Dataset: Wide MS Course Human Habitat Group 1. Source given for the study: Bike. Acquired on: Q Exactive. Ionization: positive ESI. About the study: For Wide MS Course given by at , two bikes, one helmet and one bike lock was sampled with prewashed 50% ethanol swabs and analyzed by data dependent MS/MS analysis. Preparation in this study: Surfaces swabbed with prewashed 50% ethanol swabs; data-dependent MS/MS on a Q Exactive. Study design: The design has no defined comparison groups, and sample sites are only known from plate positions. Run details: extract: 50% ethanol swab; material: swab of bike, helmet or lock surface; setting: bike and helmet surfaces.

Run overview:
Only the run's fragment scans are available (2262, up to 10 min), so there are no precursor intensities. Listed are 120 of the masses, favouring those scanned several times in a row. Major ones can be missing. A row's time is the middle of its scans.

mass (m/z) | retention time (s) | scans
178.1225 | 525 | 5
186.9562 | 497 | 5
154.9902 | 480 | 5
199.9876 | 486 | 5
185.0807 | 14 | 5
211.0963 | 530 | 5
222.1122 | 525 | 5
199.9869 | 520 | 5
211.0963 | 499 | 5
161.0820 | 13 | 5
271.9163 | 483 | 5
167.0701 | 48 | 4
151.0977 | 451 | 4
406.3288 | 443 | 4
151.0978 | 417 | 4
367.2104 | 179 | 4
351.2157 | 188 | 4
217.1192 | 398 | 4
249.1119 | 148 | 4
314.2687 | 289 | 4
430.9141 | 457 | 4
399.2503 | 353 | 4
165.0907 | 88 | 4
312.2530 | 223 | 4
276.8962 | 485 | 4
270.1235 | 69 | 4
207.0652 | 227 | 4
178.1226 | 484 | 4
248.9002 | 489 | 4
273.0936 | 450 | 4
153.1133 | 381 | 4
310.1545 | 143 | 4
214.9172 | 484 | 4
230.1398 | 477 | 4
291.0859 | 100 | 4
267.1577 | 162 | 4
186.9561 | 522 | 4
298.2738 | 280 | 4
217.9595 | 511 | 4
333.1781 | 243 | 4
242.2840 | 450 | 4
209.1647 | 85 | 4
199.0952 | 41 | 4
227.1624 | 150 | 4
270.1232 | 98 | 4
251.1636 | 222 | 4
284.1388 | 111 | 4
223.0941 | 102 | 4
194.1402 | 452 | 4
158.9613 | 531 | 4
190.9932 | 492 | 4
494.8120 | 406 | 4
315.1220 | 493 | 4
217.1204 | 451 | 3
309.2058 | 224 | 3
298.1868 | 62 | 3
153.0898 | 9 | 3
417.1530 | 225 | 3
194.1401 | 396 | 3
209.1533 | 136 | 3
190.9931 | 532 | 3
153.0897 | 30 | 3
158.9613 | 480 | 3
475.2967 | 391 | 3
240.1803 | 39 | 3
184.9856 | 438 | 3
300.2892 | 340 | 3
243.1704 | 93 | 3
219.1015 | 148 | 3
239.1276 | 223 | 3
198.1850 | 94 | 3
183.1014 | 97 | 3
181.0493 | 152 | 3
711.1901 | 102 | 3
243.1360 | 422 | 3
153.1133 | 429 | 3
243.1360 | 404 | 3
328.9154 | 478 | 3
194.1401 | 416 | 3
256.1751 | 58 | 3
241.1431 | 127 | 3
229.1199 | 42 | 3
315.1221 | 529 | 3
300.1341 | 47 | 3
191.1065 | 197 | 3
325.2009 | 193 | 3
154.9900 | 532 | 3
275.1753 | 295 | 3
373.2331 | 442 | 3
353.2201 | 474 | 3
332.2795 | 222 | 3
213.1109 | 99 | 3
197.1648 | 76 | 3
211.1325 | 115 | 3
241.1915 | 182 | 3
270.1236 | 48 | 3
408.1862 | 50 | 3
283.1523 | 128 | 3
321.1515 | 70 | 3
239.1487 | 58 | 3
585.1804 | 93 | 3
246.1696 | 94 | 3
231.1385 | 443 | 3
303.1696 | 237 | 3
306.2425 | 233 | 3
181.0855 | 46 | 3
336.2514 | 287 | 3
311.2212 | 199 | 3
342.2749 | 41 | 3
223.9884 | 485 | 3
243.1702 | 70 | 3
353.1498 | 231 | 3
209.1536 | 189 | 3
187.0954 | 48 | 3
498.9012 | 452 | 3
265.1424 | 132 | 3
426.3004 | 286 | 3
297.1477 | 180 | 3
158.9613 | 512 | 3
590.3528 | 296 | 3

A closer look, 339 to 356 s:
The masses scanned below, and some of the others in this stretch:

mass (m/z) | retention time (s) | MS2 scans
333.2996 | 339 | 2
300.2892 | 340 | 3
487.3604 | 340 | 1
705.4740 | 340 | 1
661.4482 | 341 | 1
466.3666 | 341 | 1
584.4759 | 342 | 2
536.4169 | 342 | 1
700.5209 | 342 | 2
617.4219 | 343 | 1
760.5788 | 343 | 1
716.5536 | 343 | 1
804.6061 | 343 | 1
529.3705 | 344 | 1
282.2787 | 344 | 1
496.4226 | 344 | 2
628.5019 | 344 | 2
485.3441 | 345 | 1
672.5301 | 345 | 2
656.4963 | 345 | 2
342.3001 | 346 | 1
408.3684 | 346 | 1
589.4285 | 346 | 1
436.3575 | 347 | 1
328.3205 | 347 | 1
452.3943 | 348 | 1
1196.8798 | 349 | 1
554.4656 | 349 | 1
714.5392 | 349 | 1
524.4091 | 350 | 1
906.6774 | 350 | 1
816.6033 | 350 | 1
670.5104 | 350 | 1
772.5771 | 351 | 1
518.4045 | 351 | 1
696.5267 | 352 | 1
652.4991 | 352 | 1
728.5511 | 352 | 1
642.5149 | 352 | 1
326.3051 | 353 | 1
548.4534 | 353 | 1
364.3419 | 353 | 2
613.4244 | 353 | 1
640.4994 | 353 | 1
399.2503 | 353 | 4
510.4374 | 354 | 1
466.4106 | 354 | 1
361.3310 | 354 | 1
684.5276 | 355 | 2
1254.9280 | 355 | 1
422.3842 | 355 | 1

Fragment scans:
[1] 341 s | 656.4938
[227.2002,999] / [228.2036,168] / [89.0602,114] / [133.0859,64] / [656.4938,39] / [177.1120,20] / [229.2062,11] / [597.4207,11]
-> [M+NH4]+ of C33H66O11; a weak lead is CCCCCCCCCCCC(=O)OCCOCCOCCOCCOCCOCCOCCOCCOCCOC(C)C or something close to it. Estimated probability 0.57. Likely class: Fatty Acyls.
Assigned peaks:
  656.4938 C33H70NO11+ (precursor)
  227.2002 C14H27O2+
  133.0859 C6H13O3+
  89.0602 C4H9O2+

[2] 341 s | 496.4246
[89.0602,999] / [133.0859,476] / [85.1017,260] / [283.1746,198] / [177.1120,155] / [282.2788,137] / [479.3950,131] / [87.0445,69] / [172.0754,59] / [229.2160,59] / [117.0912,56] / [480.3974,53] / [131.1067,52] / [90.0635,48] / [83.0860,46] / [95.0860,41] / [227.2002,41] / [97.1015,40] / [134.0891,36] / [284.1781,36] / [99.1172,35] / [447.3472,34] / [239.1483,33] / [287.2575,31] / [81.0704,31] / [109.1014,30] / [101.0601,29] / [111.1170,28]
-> Fragments with one fitting formula: 133.0859 C6H13O3+, 131.1067 C7H15O2+, 117.0912 C6H13O2+, 89.0602 C4H9O2+, 87.0445 C4H7O2+, 85.1017 C6H13+. Often a marker: 133.0859 (polyethylene glycol unit), 89.0602 (polyethylene glycol unit); isomers are possible. Formula: undetermined. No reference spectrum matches.

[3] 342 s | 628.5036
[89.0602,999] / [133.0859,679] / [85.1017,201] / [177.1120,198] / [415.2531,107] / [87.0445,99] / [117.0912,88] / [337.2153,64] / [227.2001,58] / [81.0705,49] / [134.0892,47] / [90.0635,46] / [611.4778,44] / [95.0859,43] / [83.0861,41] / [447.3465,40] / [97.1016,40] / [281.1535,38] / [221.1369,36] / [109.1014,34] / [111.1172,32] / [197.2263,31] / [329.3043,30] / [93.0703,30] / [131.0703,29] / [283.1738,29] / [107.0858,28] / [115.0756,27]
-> Fragments with one fitting formula: 133.0859 C6H13O3+, 117.0912 C6H13O2+, 89.0602 C4H9O2+, 87.0445 C4H7O2+, 85.1017 C6H13+. Often a marker: 133.0859 (polyethylene glycol unit), 89.0602 (polyethylene glycol unit); isomers are possible. Formula: undetermined. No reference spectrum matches.

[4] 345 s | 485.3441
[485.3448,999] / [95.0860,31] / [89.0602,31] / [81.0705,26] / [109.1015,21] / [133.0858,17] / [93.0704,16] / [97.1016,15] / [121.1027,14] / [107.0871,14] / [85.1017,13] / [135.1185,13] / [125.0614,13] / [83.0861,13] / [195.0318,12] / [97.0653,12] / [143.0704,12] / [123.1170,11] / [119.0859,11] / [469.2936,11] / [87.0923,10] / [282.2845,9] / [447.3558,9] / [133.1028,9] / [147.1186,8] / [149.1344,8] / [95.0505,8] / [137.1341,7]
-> Fragments with one fitting formula: 143.0704 C7H11O3+, 133.0858 C6H13O3+, 123.1170 C9H15+, 119.0859 C9H11+, 109.1015 C8H13+, 97.1016 C7H13+, 97.0653 C6H9O+, 95.0860 C7H11+, 93.0704 C7H9+, 89.0602 C4H9O2+, 87.0923 C4H11N2+, 85.1017 C6H13+, 83.0861 C6H11+, 81.0705 C6H9+. Often a marker: 133.0858 (polyethylene glycol unit), 89.0602 (polyethylene glycol unit); isomers are possible. Formula: undetermined. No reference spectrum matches.

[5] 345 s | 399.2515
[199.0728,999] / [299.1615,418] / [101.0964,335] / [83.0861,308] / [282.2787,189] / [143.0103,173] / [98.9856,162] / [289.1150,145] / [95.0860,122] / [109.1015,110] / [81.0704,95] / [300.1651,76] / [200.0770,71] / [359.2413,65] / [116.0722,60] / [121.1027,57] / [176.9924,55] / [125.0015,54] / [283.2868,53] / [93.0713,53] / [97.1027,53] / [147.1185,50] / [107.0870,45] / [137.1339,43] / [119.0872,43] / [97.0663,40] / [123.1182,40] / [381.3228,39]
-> [M+H]+ of C18H39O7P, probably Tri(butoxyethyl)phosphate, CCCCOCCOP(=O)(OCCOCCCC)OCCOCCCC. Estimated probability 0.89. Likely class: Organic phosphoric acids and derivatives.
Assigned peaks:
  299.1615 C12H28O6P+ (*OP(=O)(OCCOCCCC)OCCOCCCC)
  199.0728 C6H16O5P+
  143.0103 C2H8O5P+
  109.1015 C8H13+
  101.0964 C6H13O+ (*CCOCCCC)
  95.0860 C7H11+
  83.0861 C6H11+
  81.0704 C6H9+
Structure candidates for C18H39O7P [M+H]+, most likely first:
  Tri(butoxyethyl)phosphate, CCCCOCCOP(=O)(OCCOCCCC)OCCOCCCC, p=0.89
  something else, p=0.11

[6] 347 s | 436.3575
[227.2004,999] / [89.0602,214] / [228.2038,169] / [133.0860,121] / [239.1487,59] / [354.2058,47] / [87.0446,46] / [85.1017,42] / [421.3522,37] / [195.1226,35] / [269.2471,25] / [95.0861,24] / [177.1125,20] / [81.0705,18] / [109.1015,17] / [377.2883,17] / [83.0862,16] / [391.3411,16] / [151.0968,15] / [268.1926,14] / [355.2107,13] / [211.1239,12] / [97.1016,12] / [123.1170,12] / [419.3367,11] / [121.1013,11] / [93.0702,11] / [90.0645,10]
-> Fragments with one fitting formula: 133.0860 C6H13O3+, 89.0602 C4H9O2+. Often a marker: 89.0602 (polyethylene glycol unit); isomers are possible. Formula: undetermined. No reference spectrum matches.

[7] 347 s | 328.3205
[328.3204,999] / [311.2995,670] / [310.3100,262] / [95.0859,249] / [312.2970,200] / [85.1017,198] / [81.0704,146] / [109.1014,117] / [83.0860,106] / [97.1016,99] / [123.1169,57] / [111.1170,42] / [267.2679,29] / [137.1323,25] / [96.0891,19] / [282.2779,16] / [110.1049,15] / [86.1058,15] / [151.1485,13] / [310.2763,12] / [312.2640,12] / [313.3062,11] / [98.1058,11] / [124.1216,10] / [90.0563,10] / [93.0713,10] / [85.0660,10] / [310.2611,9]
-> The ion is C20H42NO2+. Estimated probability 1.00. Likely class: Organonitrogen compounds.
Assigned peaks:
  328.3204 C20H42NO2+ (precursor)
  310.3100 C20H40NO+
  267.2679 C18H35O+
  123.1169 C9H15+
  111.1170 C8H15+
  109.1014 C8H13+
  97.1016 C7H13+
  95.0859 C7H11+
  85.1017 C6H13+
  83.0860 C6H11+
  81.0704 C6H9+

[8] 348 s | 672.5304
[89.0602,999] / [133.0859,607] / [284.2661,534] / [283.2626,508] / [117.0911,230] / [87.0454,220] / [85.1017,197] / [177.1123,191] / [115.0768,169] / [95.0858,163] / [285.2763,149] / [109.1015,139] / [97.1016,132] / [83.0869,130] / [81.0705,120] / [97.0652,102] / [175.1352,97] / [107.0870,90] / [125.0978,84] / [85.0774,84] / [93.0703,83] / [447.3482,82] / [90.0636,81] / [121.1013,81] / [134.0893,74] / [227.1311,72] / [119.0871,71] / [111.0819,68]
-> Fragments with one fitting formula: 133.0859 C6H13O3+, 121.1013 C9H13+, 117.0911 C6H13O2+, 109.1015 C8H13+, 97.1016 C7H13+, 97.0652 C6H9O+, 95.0858 C7H11+, 93.0703 C7H9+, 89.0602 C4H9O2+, 85.1017 C6H13+, 81.0705 C6H9+. Often a marker: 133.0859 (polyethylene glycol unit), 89.0602 (polyethylene glycol unit); isomers are possible. Formula: undetermined. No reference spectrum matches.

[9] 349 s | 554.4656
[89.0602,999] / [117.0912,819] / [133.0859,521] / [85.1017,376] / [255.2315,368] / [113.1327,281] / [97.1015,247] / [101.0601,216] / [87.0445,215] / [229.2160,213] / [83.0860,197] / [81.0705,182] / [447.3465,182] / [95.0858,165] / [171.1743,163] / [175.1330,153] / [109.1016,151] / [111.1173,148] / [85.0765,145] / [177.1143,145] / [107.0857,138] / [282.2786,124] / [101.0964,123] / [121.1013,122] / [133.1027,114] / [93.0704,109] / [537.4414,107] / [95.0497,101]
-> [M+NH4]+ of C29H60O8; a weak lead is CCCCCCCCCCCCCCCOCCOCCOCCOCCOCCOCCOCCO or something close to it. Estimated probability 0.51. Likely class: Organooxygen compounds.
Assigned peaks:
  282.2786 C18H36NO+
  255.2315 C16H31O2+
  229.2160 C14H29O2+
  175.1330 C9H19O3+
  171.1743 C11H23O+
  121.1013 C9H13+
  117.0912 C6H13O2+
  113.1327 C8H17+
  111.1173 C8H15+
  109.1016 C8H13+
  107.0857 C8H11+
  101.0964 C6H13O+
  101.0601 C5H9O2+
  97.1015 C7H13+
  95.0858 C7H11+
  95.0497 C6H7O+
  93.0704 C7H9+
  87.0445 C4H7O2+
  85.1017 C6H13+
  83.0860 C6H11+
  81.0705 C6H9+

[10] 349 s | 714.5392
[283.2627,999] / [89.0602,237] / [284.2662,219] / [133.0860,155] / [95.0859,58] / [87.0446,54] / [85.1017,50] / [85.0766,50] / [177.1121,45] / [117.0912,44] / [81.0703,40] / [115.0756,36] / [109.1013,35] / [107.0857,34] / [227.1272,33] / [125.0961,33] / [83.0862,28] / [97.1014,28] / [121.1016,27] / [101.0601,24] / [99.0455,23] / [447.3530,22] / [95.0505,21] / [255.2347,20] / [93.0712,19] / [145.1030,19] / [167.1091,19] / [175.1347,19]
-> Fragments with one fitting formula: 133.0860 C6H13O3+, 95.0859 C7H11+, 89.0602 C4H9O2+, 87.0446 C4H7O2+. Often a marker: 133.0860 (polyethylene glycol unit), 89.0602 (polyethylene glycol unit); isomers are possible. Formula: undetermined. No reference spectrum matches.

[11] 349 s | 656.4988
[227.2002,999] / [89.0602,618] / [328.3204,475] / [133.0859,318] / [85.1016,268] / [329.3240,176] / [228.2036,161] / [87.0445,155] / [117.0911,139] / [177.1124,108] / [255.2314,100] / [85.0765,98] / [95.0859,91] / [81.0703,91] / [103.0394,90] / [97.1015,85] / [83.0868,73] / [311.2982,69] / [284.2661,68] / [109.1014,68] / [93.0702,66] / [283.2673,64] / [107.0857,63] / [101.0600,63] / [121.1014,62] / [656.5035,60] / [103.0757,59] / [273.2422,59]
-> Fragments with one fitting formula: 133.0859 C6H13O3+, 121.1014 C9H13+, 117.0911 C6H13O2+, 109.1014 C8H13+, 107.0857 C8H11+, 103.0757 C5H11O2+, 103.0394 C4H7O3+, 101.0600 C5H9O2+, 97.1015 C7H13+, 95.0859 C7H11+, 93.0702 C7H9+, 89.0602 C4H9O2+, 87.0445 C4H7O2+, 85.1016 C6H13+, 85.0765 C4H9N2+, 81.0703 C6H9+. Often a marker: 133.0859 (polyethylene glycol unit), 89.0602 (polyethylene glycol unit); isomers are possible. Formula: undetermined. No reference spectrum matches.

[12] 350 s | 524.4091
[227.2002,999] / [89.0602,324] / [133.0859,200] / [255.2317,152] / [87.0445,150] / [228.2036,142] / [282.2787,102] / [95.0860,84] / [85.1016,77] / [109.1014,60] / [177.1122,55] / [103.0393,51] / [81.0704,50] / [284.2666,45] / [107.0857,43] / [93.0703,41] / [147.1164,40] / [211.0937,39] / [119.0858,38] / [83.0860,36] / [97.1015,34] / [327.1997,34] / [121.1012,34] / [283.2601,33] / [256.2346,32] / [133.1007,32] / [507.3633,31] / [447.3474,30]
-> Fragments with one fitting formula: 133.0859 C6H13O3+, 109.1014 C8H13+, 103.0393 C4H7O3+, 95.0860 C7H11+, 89.0602 C4H9O2+, 87.0445 C4H7O2+, 85.1016 C6H13+, 81.0704 C6H9+. Often a marker: 133.0859 (polyethylene glycol unit), 89.0602 (polyethylene glycol unit); isomers are possible. Candidate ion formulas, none certain: C27H59NO6P+ 0.09. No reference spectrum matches.

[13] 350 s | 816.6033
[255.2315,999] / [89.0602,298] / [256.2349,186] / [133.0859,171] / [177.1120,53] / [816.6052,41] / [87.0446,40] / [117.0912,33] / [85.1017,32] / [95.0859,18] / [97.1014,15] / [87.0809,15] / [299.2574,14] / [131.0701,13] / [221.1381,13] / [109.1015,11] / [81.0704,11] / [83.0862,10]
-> Fragments with one fitting formula: 133.0859 C6H13O3+, 89.0602 C4H9O2+. Often a marker: 133.0859 (polyethylene glycol unit), 89.0602 (polyethylene glycol unit); isomers are possible. Formula: undetermined. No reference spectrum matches.

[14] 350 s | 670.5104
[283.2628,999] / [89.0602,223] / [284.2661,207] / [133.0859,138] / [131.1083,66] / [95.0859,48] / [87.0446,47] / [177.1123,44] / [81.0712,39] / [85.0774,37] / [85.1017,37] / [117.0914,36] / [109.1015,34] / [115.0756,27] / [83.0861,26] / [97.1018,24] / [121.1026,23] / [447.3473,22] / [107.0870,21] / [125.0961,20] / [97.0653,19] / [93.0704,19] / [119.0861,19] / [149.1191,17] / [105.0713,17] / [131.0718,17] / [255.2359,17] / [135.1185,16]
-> Likely CCCCCCCCCCCCCCCC(=O)OCCOCCOCCOCCOCCOCCOCCOCCOCCO or a close isomer (C34H68O11, [M+NH4]+). Estimated probability 0.71. Likely class: Fatty Acyls.
Assigned peaks:
  283.2628 C18H35O2+
  177.1123 C8H17O4+
  133.0859 C6H13O3+
  95.0859 C7H11+
  89.0602 C4H9O2+
  87.0446 C4H7O2+

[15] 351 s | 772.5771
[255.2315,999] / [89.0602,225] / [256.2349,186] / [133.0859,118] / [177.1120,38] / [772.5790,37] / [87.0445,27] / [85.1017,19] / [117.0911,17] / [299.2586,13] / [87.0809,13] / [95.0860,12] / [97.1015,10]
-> Fragments with one fitting formula: 133.0859 C6H13O3+, 89.0602 C4H9O2+. Often a marker: 89.0602 (polyethylene glycol unit); isomers are possible. Formula: undetermined. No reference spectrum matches.

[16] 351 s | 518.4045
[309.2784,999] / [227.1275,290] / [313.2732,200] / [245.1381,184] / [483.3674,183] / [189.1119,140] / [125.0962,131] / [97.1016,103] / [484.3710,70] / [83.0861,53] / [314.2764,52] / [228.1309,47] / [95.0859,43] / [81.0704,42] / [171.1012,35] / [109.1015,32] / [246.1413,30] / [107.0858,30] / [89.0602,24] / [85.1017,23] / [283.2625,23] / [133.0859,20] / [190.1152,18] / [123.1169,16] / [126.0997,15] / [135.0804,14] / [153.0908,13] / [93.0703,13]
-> Best ion formula, uncertain: C28H56NO7+.
Assigned peaks:
  483.3674 C28H51O6+
  313.2732 C19H37O3+
  309.2784 C20H37O2+
  245.1381 C12H21O5+
  227.1275 C12H19O4+
  189.1119 C9H17O4+
  125.0962 C8H13O+
  97.1016 C7H13+
  95.0859 C7H11+
  83.0861 C6H11+
  81.0704 C6H9+

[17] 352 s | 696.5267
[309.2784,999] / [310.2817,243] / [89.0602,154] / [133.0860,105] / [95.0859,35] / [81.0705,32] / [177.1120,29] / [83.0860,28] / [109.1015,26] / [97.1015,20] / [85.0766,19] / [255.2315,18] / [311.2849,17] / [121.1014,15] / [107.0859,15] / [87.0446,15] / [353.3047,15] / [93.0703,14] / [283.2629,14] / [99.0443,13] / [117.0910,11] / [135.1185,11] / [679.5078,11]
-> [M+NH4]+ of C36H70O11; a weak lead is CCCCCCCCC=CCCCCCCCC(=O)OCCOCCOCCOCCOCCOCCOCCOCCOCCO or something close to it. Estimated probability 0.65. Likely class: Fatty Acyls.
Assigned peaks:
  309.2784 C20H37O2+
  133.0860 C6H13O3+
  89.0602 C4H9O2+

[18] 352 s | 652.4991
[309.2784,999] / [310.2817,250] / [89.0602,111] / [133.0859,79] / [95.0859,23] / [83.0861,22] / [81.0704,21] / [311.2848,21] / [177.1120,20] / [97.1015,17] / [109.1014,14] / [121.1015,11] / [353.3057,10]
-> [M+NH4]+ of C34H66O10; a weak lead is CCCCCCCCC=CCCCCCCCC(=O)OCCOCCOCCOCCOCCOCCOCCOCCO or something close to it. Estimated probability 0.59. Likely class: Fatty Acyls.
Assigned peaks:
  309.2784 C20H37O2+

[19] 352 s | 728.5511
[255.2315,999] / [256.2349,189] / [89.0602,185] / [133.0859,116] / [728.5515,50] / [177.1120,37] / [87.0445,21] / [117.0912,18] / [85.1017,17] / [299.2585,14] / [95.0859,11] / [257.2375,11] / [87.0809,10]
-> Fragments with one fitting formula: 133.0859 C6H13O3+, 89.0602 C4H9O2+. Often a marker: 89.0602 (polyethylene glycol unit); isomers are possible. Candidate ion formulas, none certain: C37H78NO12+ 0.42. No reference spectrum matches.

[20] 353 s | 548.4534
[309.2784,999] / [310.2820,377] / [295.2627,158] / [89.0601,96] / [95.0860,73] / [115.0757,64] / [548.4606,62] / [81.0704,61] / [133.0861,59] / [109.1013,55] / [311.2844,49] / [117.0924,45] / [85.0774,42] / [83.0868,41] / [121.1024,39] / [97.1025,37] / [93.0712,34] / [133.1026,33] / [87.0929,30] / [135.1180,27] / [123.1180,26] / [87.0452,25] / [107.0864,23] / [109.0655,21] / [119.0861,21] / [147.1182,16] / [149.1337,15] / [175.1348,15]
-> Likely formula C30H58O7 ([M+NH4]+, ion C30H62NO7+). Much of the strong signal is not assigned to this ion.

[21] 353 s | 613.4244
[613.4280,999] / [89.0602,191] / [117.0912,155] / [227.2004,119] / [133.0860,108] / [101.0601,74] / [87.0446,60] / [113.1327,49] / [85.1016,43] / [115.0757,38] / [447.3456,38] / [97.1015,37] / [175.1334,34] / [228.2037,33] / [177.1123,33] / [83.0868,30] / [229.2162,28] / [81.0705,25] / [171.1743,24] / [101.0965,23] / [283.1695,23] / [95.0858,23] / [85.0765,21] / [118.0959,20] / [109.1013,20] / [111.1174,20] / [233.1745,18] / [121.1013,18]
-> Fragments with one fitting formula: 171.1743 C11H23O+, 133.0860 C6H13O3+, 121.1013 C9H13+, 117.0912 C6H13O2+, 115.0757 C6H11O2+, 113.1327 C8H17+, 111.1174 C8H15+, 109.1013 C8H13+, 101.0965 C6H13O+, 101.0601 C5H9O2+, 97.1015 C7H13+, 95.0858 C7H11+, 89.0602 C4H9O2+, 87.0446 C4H7O2+, 85.1016 C6H13+, 85.0765 C4H9N2+, 81.0705 C6H9+. Often a marker: 133.0860 (polyethylene glycol unit), 89.0602 (polyethylene glycol unit); isomers are possible. Formula: undetermined. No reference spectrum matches.

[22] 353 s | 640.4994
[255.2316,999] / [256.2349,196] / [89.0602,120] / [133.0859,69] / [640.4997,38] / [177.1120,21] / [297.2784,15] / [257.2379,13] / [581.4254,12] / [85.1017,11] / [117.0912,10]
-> Best ion formula, uncertain: C33H70NO10+. Another ion of the same compound would help confirm this. Estimated probability 0.53.
Assigned peaks:
  640.4997 C33H70NO10+ (precursor)
  255.2316 C16H31O2+
  133.0859 C6H13O3+
  89.0602 C4H9O2+

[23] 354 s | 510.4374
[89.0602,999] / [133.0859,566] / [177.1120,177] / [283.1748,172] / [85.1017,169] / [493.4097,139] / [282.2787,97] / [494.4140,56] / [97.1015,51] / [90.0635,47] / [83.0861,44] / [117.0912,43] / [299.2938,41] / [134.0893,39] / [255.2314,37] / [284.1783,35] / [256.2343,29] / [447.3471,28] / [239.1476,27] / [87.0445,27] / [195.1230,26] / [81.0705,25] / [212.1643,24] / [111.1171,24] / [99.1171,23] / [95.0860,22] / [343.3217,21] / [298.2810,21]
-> [M+NH4]+ of C27H56O7; a weak lead is CCCCCCCCCCCCCCCOCCOCCOCCOCCOCCOCCO or something close to it. Estimated probability 0.50. Likely class: Organooxygen compounds.
Assigned peaks:
  493.4097 C27H57O7+
  283.1748 C12H27O7+
  117.0912 C6H13O2+
  97.1015 C7H13+
  85.1017 C6H13+
  83.0861 C6H11+

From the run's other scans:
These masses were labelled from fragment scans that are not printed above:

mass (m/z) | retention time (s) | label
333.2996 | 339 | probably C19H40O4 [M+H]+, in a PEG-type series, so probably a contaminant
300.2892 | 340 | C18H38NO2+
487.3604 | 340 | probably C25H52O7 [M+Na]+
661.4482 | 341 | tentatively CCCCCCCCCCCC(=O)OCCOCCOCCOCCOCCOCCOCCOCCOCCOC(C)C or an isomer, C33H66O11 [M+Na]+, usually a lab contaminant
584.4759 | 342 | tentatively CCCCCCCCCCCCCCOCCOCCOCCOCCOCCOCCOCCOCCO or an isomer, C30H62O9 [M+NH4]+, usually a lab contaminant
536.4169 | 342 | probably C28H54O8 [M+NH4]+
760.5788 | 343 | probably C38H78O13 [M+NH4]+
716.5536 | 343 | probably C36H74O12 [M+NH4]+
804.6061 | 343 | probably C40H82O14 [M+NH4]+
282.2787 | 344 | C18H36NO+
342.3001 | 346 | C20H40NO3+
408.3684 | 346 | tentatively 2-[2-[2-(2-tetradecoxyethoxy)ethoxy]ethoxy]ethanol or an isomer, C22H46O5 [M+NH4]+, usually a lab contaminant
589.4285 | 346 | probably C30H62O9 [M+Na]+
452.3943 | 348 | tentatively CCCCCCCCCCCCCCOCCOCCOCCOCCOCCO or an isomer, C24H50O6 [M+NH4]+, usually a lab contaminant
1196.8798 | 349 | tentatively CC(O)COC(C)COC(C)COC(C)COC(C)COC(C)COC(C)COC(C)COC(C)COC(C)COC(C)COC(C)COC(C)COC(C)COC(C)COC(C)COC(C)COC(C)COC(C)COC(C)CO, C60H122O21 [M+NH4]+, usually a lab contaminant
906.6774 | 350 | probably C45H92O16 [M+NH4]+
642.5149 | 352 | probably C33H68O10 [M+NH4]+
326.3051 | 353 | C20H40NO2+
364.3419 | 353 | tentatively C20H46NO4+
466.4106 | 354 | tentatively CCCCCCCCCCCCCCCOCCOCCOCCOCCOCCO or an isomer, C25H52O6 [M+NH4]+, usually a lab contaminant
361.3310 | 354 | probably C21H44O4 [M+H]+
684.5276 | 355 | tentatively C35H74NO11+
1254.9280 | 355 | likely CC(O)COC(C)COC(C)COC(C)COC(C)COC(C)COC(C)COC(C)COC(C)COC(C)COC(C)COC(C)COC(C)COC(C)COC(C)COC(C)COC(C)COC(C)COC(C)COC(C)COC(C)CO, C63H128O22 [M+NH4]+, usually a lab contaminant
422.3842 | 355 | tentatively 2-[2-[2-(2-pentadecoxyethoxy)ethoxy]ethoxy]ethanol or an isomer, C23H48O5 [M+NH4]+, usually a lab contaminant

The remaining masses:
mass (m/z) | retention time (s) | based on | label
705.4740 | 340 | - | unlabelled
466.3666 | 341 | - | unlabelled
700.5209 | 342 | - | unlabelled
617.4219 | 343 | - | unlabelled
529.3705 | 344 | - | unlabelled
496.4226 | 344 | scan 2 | unlabelled
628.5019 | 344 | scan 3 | unlabelled
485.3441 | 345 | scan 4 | unlabelled
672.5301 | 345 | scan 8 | unlabelled
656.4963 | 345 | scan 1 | tentatively CCCCCCCCCCCC(=O)OCCOCCOCCOCCOCCOCCOCCOCCOCCOC(C)C or an isomer, C33H66O11 [M+NH4]+, usually a lab contaminant
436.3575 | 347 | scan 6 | unlabelled
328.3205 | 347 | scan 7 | C20H42NO2+
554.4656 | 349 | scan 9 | tentatively CCCCCCCCCCCCCCCOCCOCCOCCOCCOCCOCCOCCO or an isomer, C29H60O8 [M+NH4]+, usually a lab contaminant
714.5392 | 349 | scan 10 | unlabelled
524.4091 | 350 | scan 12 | unlabelled
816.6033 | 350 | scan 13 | unlabelled
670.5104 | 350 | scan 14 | likely CCCCCCCCCCCCCCCC(=O)OCCOCCOCCOCCOCCOCCOCCOCCOCCO or an isomer, C34H68O11 [M+NH4]+, usually a lab contaminant
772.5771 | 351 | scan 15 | unlabelled
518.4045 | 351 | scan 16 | tentatively C28H56NO7+
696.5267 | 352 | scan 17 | tentatively CCCCCCCCC=CCCCCCCCC(=O)OCCOCCOCCOCCOCCOCCOCCOCCOCCO or an isomer, C36H70O11 [M+NH4]+, usually a lab contaminant
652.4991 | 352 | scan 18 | tentatively CCCCCCCCC=CCCCCCCCC(=O)OCCOCCOCCOCCOCCOCCOCCOCCO or an isomer, C34H66O10 [M+NH4]+, usually a lab contaminant
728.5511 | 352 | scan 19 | unlabelled
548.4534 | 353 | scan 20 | probably C30H58O7 [M+NH4]+ (the spectrum may be mixed)
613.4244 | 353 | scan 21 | unlabelled
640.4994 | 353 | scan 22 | tentatively C33H70NO10+
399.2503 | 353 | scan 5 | likely Tri(butoxyethyl)phosphate, C18H39O7P [M+H]+, usually a lab contaminant
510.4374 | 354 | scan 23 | tentatively CCCCCCCCCCCCCCCOCCOCCOCCOCCOCCOCCO or an isomer, C27H56O7 [M+NH4]+, usually a lab contaminant